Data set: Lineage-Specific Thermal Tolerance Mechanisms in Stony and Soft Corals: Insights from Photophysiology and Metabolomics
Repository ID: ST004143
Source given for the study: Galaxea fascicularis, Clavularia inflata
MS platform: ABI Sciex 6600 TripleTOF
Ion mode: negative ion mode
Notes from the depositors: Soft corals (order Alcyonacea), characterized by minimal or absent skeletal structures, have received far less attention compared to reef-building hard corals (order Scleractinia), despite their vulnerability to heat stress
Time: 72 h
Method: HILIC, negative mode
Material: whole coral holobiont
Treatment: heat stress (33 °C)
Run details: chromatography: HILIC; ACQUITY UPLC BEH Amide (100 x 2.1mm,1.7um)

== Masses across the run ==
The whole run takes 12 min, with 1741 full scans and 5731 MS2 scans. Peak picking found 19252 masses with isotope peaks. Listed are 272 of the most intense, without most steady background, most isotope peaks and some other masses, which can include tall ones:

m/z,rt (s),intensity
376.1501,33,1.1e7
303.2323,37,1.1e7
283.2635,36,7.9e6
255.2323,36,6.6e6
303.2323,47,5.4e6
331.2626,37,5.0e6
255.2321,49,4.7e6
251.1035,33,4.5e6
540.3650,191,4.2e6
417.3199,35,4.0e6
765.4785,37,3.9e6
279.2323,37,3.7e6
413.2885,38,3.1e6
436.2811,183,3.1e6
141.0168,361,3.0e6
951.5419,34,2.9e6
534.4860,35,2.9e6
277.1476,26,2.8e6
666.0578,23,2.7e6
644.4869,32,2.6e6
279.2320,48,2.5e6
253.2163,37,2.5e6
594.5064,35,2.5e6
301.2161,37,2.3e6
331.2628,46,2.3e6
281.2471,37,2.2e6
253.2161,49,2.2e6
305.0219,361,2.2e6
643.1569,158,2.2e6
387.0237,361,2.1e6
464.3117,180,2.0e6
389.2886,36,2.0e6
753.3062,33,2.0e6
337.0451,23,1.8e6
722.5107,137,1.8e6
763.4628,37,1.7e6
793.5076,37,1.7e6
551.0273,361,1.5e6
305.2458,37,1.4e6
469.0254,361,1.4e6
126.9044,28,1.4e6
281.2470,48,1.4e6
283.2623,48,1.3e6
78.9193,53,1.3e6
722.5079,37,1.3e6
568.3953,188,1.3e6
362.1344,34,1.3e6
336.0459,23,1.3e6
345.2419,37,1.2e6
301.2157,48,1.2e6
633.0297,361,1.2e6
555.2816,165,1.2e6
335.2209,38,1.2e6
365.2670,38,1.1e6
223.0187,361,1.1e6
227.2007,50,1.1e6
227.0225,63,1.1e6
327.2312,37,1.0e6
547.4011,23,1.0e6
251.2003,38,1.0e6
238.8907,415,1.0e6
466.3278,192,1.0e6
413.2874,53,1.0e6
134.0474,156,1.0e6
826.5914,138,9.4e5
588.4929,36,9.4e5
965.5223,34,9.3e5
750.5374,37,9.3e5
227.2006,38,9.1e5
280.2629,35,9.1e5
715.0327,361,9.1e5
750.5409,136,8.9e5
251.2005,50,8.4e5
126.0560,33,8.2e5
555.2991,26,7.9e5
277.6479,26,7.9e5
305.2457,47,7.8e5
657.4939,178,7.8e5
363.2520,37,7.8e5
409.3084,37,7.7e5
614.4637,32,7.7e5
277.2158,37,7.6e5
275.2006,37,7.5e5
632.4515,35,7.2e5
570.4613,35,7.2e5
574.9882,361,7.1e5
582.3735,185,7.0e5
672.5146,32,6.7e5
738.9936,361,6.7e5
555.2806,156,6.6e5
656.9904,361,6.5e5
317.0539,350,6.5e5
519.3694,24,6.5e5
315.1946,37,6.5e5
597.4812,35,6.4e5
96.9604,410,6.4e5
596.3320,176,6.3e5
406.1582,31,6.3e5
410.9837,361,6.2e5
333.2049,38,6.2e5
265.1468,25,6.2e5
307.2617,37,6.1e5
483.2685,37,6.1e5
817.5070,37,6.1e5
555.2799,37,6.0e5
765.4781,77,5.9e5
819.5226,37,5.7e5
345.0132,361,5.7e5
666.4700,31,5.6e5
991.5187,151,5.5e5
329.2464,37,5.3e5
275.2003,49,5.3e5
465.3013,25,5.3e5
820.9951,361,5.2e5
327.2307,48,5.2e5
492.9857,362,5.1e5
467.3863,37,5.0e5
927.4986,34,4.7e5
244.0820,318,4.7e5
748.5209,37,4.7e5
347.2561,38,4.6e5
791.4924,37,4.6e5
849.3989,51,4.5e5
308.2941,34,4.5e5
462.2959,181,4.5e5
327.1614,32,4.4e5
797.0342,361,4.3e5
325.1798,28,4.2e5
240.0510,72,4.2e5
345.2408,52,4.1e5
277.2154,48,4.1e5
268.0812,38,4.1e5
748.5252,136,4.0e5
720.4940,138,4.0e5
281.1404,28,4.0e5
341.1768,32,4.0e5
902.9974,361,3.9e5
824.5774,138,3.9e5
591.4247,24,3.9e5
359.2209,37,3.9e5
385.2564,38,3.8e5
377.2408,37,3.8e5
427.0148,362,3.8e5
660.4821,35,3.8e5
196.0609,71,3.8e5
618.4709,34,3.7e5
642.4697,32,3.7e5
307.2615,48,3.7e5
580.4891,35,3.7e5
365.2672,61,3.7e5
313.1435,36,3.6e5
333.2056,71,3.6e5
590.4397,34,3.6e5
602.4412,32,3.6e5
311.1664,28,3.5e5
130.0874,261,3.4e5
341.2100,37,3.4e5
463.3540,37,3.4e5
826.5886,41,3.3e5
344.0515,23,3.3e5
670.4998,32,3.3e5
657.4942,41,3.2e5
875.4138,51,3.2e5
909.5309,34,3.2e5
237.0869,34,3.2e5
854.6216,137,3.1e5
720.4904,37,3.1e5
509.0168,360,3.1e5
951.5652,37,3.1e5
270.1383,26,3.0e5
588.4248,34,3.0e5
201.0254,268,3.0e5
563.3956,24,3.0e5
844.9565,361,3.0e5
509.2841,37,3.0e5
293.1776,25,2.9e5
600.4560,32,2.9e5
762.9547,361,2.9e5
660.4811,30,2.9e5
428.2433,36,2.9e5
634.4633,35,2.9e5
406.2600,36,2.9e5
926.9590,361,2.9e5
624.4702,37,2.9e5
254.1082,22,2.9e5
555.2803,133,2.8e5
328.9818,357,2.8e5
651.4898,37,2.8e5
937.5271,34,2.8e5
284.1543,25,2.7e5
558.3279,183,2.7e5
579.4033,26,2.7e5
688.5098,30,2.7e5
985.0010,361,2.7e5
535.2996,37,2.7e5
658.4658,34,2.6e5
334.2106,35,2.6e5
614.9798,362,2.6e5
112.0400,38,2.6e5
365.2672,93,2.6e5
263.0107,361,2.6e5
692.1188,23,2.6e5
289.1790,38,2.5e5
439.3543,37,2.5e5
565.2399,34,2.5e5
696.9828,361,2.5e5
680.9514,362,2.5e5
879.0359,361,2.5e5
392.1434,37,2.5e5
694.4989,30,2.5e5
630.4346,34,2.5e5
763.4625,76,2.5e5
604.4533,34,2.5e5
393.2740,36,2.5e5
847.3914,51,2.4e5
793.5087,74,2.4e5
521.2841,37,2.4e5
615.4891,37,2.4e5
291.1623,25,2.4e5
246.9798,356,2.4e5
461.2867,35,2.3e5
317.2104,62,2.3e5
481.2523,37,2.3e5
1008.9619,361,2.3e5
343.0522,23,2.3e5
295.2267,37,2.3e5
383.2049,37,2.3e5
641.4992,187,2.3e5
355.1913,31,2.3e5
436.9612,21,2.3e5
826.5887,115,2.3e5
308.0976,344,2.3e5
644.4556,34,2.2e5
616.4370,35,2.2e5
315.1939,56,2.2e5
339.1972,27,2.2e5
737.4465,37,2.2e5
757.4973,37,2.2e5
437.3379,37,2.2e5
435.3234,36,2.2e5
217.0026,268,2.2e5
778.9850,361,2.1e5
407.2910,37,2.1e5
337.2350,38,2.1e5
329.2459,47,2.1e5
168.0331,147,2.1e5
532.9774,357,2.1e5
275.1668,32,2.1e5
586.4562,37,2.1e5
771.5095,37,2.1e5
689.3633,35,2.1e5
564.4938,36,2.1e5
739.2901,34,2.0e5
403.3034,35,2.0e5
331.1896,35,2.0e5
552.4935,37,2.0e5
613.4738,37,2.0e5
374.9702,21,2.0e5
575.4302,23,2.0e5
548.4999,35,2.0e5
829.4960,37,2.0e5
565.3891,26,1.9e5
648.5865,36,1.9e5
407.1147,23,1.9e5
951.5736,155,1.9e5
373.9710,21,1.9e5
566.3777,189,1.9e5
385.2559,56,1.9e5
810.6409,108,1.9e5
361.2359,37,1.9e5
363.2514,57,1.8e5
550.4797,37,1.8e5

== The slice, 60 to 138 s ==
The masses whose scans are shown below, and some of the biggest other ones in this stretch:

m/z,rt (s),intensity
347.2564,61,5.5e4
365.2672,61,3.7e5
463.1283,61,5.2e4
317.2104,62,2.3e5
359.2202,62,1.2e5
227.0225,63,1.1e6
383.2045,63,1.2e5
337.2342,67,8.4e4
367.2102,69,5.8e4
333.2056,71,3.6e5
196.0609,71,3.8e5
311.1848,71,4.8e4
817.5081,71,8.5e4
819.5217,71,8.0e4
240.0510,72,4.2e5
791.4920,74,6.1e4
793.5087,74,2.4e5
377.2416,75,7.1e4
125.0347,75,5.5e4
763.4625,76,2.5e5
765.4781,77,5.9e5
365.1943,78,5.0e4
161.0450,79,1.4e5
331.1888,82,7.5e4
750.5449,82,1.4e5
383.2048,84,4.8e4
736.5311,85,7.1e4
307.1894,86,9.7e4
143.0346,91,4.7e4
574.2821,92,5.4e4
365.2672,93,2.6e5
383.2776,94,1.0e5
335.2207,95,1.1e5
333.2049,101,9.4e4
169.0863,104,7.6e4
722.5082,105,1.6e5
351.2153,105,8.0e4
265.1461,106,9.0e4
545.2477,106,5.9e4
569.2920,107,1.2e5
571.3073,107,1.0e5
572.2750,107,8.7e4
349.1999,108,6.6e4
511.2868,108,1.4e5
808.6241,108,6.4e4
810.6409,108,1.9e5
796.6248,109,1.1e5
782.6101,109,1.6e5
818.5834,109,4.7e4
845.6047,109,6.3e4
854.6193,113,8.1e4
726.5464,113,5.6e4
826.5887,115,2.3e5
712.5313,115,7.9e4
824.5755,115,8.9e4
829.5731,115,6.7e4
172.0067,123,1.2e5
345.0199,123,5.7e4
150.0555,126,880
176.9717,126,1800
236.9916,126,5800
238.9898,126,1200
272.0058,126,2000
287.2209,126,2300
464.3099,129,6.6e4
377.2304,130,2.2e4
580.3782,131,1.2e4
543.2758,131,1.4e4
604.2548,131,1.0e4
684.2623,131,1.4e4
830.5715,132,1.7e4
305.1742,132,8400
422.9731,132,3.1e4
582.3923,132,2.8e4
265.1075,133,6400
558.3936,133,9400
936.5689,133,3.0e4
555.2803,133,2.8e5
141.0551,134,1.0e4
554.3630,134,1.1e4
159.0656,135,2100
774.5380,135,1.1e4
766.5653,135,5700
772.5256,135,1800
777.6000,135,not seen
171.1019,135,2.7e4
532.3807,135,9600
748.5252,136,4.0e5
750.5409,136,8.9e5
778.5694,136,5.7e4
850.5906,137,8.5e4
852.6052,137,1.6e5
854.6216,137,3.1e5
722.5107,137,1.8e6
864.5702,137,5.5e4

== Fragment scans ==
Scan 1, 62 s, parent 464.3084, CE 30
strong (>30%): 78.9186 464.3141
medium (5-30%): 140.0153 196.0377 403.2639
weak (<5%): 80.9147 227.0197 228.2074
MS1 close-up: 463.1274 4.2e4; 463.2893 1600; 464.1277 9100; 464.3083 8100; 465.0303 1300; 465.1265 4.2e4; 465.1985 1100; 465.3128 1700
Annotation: The ion is C23H47NO6P-. This scan alone may not settle the call. The spectrum may be mixed.

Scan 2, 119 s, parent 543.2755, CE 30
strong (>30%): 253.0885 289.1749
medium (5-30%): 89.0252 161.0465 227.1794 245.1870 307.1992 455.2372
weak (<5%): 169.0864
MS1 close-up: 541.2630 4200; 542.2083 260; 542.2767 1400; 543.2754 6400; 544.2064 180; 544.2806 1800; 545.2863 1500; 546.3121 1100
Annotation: Best ion formula, uncertain: C27H43O11-. This scan alone may not settle the call.

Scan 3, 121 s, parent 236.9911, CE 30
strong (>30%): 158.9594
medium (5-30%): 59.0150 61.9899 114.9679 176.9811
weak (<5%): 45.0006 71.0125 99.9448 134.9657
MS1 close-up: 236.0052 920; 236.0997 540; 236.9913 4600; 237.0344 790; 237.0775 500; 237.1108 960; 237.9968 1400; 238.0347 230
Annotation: Likely inorganic or metal-containing ion. Confidence 0.80.

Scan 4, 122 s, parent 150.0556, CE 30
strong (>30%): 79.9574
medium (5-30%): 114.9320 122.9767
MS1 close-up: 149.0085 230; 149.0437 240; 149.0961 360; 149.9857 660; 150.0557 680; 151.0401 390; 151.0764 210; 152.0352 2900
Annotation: Best ion formula, uncertain: C8H8NO2-. Some main peaks are unassigned, so the spectrum may be mixed. The spectrum may be mixed.

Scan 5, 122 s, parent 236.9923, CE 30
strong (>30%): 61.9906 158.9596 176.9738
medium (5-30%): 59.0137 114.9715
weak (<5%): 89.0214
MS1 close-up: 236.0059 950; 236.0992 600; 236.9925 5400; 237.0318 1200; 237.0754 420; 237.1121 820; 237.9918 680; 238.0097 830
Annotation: Likely inorganic or metal-containing ion. Confidence 0.80.

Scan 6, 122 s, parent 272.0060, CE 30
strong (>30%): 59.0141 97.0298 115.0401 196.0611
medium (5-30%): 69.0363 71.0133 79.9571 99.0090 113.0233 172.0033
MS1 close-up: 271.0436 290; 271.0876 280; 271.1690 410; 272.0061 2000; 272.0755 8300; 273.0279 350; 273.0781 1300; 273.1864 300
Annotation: Best ion formula, uncertain: C10H10NO4S2-. This scan alone may not settle the call. Confidence 0.73. The spectrum may be mixed.

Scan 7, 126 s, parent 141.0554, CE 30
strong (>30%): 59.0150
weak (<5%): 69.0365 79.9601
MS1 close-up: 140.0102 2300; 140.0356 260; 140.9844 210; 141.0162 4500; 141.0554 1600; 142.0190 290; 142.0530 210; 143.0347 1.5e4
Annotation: Ion C7H9O3-, likely [M-H]- of C7H10O3; structure open. Confidence 0.87. The spectrum may be mixed.

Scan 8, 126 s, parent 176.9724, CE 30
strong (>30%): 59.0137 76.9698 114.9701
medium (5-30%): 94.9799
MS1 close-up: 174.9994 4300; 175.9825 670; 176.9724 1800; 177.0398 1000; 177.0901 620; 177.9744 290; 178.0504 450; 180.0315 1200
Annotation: Likely inorganic or metal-containing ion. Confidence 0.80. The spectrum may be mixed.

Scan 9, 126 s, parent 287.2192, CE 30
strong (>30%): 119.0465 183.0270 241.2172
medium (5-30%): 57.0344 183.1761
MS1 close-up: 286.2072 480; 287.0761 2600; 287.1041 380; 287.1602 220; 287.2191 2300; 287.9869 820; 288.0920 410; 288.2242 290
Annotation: Best ion formula, uncertain: C16H31O4-. Confidence 0.51. The spectrum may be mixed.

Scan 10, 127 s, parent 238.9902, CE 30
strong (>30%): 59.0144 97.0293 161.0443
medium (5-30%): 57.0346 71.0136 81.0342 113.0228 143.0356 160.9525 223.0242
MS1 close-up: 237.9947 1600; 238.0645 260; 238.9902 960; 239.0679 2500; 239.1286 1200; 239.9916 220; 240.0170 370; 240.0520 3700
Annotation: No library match. No formula scored well. The spectrum may be mixed.

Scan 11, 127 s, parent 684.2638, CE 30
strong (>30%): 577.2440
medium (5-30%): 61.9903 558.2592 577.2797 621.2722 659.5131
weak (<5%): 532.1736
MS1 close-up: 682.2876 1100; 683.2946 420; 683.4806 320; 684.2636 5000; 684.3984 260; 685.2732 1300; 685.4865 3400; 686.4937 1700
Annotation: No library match. Candidate ion formulas, none certain: C35H42NO13-, score 0.24.

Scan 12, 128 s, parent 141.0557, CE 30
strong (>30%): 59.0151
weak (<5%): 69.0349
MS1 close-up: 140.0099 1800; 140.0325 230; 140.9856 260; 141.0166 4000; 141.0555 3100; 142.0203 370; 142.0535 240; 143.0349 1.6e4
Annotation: Ion C7H9O3-, likely [M-H]- of C7H10O3; structure open. Confidence 0.87. The spectrum may be mixed.

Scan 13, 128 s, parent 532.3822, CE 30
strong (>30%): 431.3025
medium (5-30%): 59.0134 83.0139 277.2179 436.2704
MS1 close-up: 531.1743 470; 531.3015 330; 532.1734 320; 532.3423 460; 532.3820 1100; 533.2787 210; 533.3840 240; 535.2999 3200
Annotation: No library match. Candidate ion formulas, none certain: C28H54NO8-, score 0.62. If right, neutral C28H55NO8, [M-H]-. Small ions: 83.0139 C4H3O2-, 59.0134 C2H3O2-.

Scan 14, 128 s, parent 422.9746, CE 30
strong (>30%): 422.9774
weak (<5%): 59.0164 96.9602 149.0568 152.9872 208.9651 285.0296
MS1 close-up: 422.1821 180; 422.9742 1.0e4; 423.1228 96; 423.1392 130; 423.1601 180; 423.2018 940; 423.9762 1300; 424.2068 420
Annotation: Likely inorganic or metal-containing ion. Confidence 0.80.

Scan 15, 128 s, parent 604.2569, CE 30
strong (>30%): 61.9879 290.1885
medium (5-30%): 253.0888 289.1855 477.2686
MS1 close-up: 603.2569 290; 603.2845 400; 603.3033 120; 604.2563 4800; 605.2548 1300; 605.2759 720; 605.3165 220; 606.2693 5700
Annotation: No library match. Candidate ion formulas, none certain: C27H42NO14-, score 0.57.

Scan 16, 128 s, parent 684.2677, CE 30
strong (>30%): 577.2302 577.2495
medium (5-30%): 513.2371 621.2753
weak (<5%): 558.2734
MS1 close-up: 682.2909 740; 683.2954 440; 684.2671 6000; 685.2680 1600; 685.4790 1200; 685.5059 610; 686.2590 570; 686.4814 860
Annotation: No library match. Candidate ion formulas, none certain: C39H43NO8P-, score 0.22.

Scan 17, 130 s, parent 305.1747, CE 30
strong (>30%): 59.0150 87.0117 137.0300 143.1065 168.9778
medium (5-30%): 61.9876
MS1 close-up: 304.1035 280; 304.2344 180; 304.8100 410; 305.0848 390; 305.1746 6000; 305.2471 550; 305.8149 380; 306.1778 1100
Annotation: Best ion formula, uncertain: C18H25O4-. Some main peaks are unassigned, so the spectrum may be mixed.

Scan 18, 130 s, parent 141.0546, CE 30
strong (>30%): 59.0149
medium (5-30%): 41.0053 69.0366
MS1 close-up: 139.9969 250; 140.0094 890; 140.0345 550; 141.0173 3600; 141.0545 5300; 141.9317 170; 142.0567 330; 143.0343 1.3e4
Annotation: Ion C7H9O3-, likely [M-H]- of C7H10O3; structure open. Confidence 0.87.

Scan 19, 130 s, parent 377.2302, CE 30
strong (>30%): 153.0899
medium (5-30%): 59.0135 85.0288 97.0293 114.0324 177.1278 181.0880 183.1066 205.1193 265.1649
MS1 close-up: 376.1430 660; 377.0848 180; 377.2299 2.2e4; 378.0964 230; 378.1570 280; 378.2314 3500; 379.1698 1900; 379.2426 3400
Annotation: Ion C22H33O5-, likely [M-H]- of C22H34O5; structure open. Some main peaks are unassigned, so the spectrum may be mixed.

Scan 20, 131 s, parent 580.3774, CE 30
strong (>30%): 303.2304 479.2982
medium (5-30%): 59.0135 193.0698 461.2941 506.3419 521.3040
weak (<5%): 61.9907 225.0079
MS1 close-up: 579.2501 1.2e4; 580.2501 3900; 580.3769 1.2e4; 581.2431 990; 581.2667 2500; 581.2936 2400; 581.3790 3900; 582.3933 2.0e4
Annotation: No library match. No formula scored well. Losses from the precursor: C3H9N to 521.3040. Small ions: 59.0135 C2H3O2-.

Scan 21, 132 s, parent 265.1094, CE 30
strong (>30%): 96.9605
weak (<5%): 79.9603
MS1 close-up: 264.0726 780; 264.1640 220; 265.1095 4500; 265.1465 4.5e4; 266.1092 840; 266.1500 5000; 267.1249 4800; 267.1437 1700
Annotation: Ion C11H21O5S-, likely [M-H]- of C11H22O5S; structure open. This scan alone may not settle the call. Confidence 0.91. The spectrum may be mixed.
Chance of each structure for C11H22O5S [M-H]-: 3-oxoundecyl hydrogen sulfate, CCCCCCCCC(=O)CCOS(=O)(=O)O, p=12%; something else, p=88%

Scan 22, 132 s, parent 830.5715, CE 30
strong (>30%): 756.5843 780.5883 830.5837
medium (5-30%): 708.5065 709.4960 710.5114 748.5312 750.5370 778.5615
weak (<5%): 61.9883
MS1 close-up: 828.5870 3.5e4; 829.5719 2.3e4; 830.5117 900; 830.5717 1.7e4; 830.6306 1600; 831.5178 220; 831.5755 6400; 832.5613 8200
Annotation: Best ion formula, uncertain: C48H81NO8P-. This ion alone may not settle the call.

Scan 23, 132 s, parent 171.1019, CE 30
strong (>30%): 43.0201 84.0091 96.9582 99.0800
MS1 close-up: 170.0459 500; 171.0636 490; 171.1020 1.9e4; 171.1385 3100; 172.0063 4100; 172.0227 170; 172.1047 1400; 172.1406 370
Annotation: Ion C9H15O3-, likely [M-H]- of C9H16O3; structure open. Confidence 0.72.

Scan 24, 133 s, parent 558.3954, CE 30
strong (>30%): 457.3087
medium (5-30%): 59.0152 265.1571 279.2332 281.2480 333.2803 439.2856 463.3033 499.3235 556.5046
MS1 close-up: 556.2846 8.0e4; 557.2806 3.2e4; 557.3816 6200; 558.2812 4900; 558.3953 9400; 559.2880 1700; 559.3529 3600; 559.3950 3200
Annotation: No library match. Candidate ion formulas, none certain: C37H52NO3-, score 0.17. Losses from the precursor: C3H9N to 499.3235. Small ions: 59.0152 C2H3O2-.

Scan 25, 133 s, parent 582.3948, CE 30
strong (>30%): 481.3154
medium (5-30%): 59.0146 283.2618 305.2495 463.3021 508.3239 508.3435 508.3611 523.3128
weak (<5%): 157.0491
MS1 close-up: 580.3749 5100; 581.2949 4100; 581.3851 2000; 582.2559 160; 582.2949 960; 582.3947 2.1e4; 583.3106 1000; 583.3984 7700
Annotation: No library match. Candidate ion formulas, none certain: C32H56NO8-, score 0.33. Small ions: 59.0146 C2H3O2-.

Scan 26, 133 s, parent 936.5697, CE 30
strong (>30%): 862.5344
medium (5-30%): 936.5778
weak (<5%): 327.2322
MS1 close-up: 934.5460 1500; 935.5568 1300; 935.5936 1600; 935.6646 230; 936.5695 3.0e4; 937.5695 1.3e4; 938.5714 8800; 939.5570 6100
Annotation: Likely the lipid PC 44:12 (C52H80NO8P, [M+CH3COO]-). Confidence 0.84.

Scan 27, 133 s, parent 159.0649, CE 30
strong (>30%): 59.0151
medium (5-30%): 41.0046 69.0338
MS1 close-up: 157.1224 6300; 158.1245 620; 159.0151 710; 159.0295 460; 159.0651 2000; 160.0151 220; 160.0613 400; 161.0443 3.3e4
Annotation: Ion C7H11O4-, likely [M-H]- of C7H12O4; structure open. Confidence 0.90.

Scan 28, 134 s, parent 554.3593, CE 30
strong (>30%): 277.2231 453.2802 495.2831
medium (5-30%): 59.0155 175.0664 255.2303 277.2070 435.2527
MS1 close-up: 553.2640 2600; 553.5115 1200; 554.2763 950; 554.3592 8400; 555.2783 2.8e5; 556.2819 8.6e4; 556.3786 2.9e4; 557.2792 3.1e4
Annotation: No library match. Candidate ion formulas, none certain: C30H53NO6P-, score 0.74. If right, neutral C30H54NO6P, [M-H]-.

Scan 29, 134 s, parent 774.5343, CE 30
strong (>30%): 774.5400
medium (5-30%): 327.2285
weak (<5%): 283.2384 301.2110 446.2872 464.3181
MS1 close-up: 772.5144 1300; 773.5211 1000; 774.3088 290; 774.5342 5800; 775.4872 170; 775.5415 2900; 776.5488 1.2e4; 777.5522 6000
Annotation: Ion C45H77NO7P-, likely [M-H]- of C45H78NO7P; structure open. Confidence 0.82.

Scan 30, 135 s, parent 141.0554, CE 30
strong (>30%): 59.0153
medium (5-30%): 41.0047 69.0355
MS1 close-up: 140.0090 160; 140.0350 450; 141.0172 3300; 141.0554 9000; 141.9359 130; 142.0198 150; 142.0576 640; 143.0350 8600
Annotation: The ion is C7H9O3-. This ion alone may not settle the call.

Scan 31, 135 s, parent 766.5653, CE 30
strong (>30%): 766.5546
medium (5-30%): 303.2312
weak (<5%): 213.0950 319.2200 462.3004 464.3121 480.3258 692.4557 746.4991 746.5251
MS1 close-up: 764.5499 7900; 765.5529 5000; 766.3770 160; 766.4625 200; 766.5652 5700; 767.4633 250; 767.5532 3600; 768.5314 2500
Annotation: A weak lead: PC O-36:4, C44H82NO7P, [M-H]-. This ion alone may not settle the call. Confidence 0.66.

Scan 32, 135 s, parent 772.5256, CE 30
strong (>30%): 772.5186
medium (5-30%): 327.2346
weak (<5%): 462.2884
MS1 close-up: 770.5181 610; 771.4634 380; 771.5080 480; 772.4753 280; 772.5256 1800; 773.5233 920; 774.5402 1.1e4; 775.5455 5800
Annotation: Likely the lipid PE O-38:5 (C43H78NO7P, [M+Na-2H]-). This ion alone may not settle the call. Confidence 0.88.

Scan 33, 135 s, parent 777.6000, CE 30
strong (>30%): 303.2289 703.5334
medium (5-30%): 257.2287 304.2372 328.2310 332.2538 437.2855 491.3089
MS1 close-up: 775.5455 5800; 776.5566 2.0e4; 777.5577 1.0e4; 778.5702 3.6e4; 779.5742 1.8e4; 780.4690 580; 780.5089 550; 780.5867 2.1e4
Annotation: Best ion formula, uncertain: C50H81O6-. Confidence 0.57.

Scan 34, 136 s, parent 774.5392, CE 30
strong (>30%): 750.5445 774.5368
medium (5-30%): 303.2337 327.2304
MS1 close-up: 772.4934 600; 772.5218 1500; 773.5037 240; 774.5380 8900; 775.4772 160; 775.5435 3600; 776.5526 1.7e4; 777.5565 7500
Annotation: The ion is C45H77NO7P-. This scan alone may not settle the call.

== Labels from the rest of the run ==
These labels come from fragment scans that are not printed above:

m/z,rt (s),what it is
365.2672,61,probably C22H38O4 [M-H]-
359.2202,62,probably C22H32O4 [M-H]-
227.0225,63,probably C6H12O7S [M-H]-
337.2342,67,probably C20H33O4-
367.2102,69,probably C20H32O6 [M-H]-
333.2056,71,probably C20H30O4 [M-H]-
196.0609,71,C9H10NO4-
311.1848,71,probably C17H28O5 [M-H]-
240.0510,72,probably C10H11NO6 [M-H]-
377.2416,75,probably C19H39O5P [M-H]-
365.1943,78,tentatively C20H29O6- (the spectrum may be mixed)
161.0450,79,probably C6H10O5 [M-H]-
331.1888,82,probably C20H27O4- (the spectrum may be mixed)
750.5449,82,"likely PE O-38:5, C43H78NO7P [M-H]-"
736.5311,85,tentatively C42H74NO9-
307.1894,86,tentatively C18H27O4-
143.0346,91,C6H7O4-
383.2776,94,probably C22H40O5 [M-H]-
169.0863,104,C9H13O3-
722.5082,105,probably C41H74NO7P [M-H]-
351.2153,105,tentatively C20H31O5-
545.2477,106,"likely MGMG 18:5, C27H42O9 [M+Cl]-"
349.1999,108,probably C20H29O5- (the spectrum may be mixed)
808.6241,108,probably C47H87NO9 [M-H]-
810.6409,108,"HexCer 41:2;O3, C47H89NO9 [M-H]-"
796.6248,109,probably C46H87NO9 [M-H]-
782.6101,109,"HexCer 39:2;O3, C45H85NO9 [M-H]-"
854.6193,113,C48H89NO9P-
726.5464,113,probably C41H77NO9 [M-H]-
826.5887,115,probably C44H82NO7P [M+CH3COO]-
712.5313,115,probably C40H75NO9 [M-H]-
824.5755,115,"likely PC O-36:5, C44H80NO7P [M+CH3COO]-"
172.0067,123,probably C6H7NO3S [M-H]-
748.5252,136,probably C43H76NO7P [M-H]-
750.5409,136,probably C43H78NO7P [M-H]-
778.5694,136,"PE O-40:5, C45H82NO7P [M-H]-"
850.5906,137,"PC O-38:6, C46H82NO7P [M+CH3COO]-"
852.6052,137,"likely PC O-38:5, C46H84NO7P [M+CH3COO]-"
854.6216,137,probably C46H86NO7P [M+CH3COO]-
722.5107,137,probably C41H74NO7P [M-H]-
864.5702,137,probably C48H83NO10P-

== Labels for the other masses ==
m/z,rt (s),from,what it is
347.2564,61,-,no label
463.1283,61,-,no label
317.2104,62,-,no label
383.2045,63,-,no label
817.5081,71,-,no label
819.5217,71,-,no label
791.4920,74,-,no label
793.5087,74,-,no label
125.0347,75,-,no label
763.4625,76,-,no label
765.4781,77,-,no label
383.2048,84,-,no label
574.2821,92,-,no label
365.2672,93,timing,probably [M-H-H2O]- of the molecule that gives 383.2776 (C22H40O5)
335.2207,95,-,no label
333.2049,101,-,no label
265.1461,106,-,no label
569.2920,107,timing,probably [M+CH3COO]- of the molecule that gives 545.2477 (likely MGMG 18:5)
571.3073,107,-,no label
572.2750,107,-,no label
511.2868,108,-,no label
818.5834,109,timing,probably [M+Cl]- of the molecule that gives 782.6101 (HexCer 39:2;O3)
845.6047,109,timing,probably [M+NO3]- of the molecule that gives 782.6101 (HexCer 39:2;O3)
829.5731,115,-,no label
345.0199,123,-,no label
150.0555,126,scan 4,tentatively C8H8NO2- (the spectrum may be mixed)
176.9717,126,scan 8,probably an inorganic or metal-containing ion
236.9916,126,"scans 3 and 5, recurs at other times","probably an inorganic or metal-containing ion (perhaps background, or a peak's tail)"
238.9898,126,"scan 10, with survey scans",probably an isotope peak of 236.9916
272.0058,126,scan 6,tentatively C10H10NO4S2- (the spectrum may be mixed)
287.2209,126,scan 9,tentatively C16H31O4- (the spectrum may be mixed)
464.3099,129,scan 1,probably C23H47NO6P- (the spectrum may be mixed)
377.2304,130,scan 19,probably C22H34O5 [M-H]- (the spectrum may be mixed)
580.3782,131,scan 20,no label
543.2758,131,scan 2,tentatively C27H43O11-
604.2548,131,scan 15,no label
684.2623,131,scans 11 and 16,no label
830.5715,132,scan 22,tentatively C48H81NO8P-
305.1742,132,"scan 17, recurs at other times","tentatively C18H25O4- (the spectrum may be mixed) (perhaps background, or a peak's tail)"
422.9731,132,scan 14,probably an inorganic or metal-containing ion
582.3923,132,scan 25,no label
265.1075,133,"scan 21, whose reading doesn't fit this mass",no label
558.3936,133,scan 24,no label
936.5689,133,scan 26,"likely PC 44:12, C52H80NO8P [M+CH3COO]-"
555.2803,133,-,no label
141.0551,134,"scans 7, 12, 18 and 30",probably C7H10O3 [M-H]- (the spectrum may be mixed)
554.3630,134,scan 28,no label
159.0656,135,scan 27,probably C7H12O4 [M-H]-
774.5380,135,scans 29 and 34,probably C45H78NO7P [M-H]-
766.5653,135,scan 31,"tentatively PC O-36:4, C44H82NO7P [M-H]-"
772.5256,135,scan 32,"likely PE O-38:5, C43H78NO7P [M+Na-2H]-"
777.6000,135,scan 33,"tentatively C50H81O6- (not in the survey scan, so doubtful)"
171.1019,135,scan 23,probably C9H16O3 [M-H]-
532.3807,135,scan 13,no label

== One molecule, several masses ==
- At 94 s, 2 masses probably come from one molecule, C22H40O5: 383.2776 [M-H]- and 365.2672 [M-H-H2O]-.
- At 106 s, 2 masses probably come from one molecule, likely MGMG 18:5 (C27H42O9): 545.2477 [M+Cl]- and 569.2920 [M+CH3COO]-.
- At 109 s, 3 masses probably come from one molecule, HexCer 39:2;O3 (C45H85NO9): 782.6101 [M-H]-, 818.5834 [M+Cl]- and 845.6047 [M+NO3]-.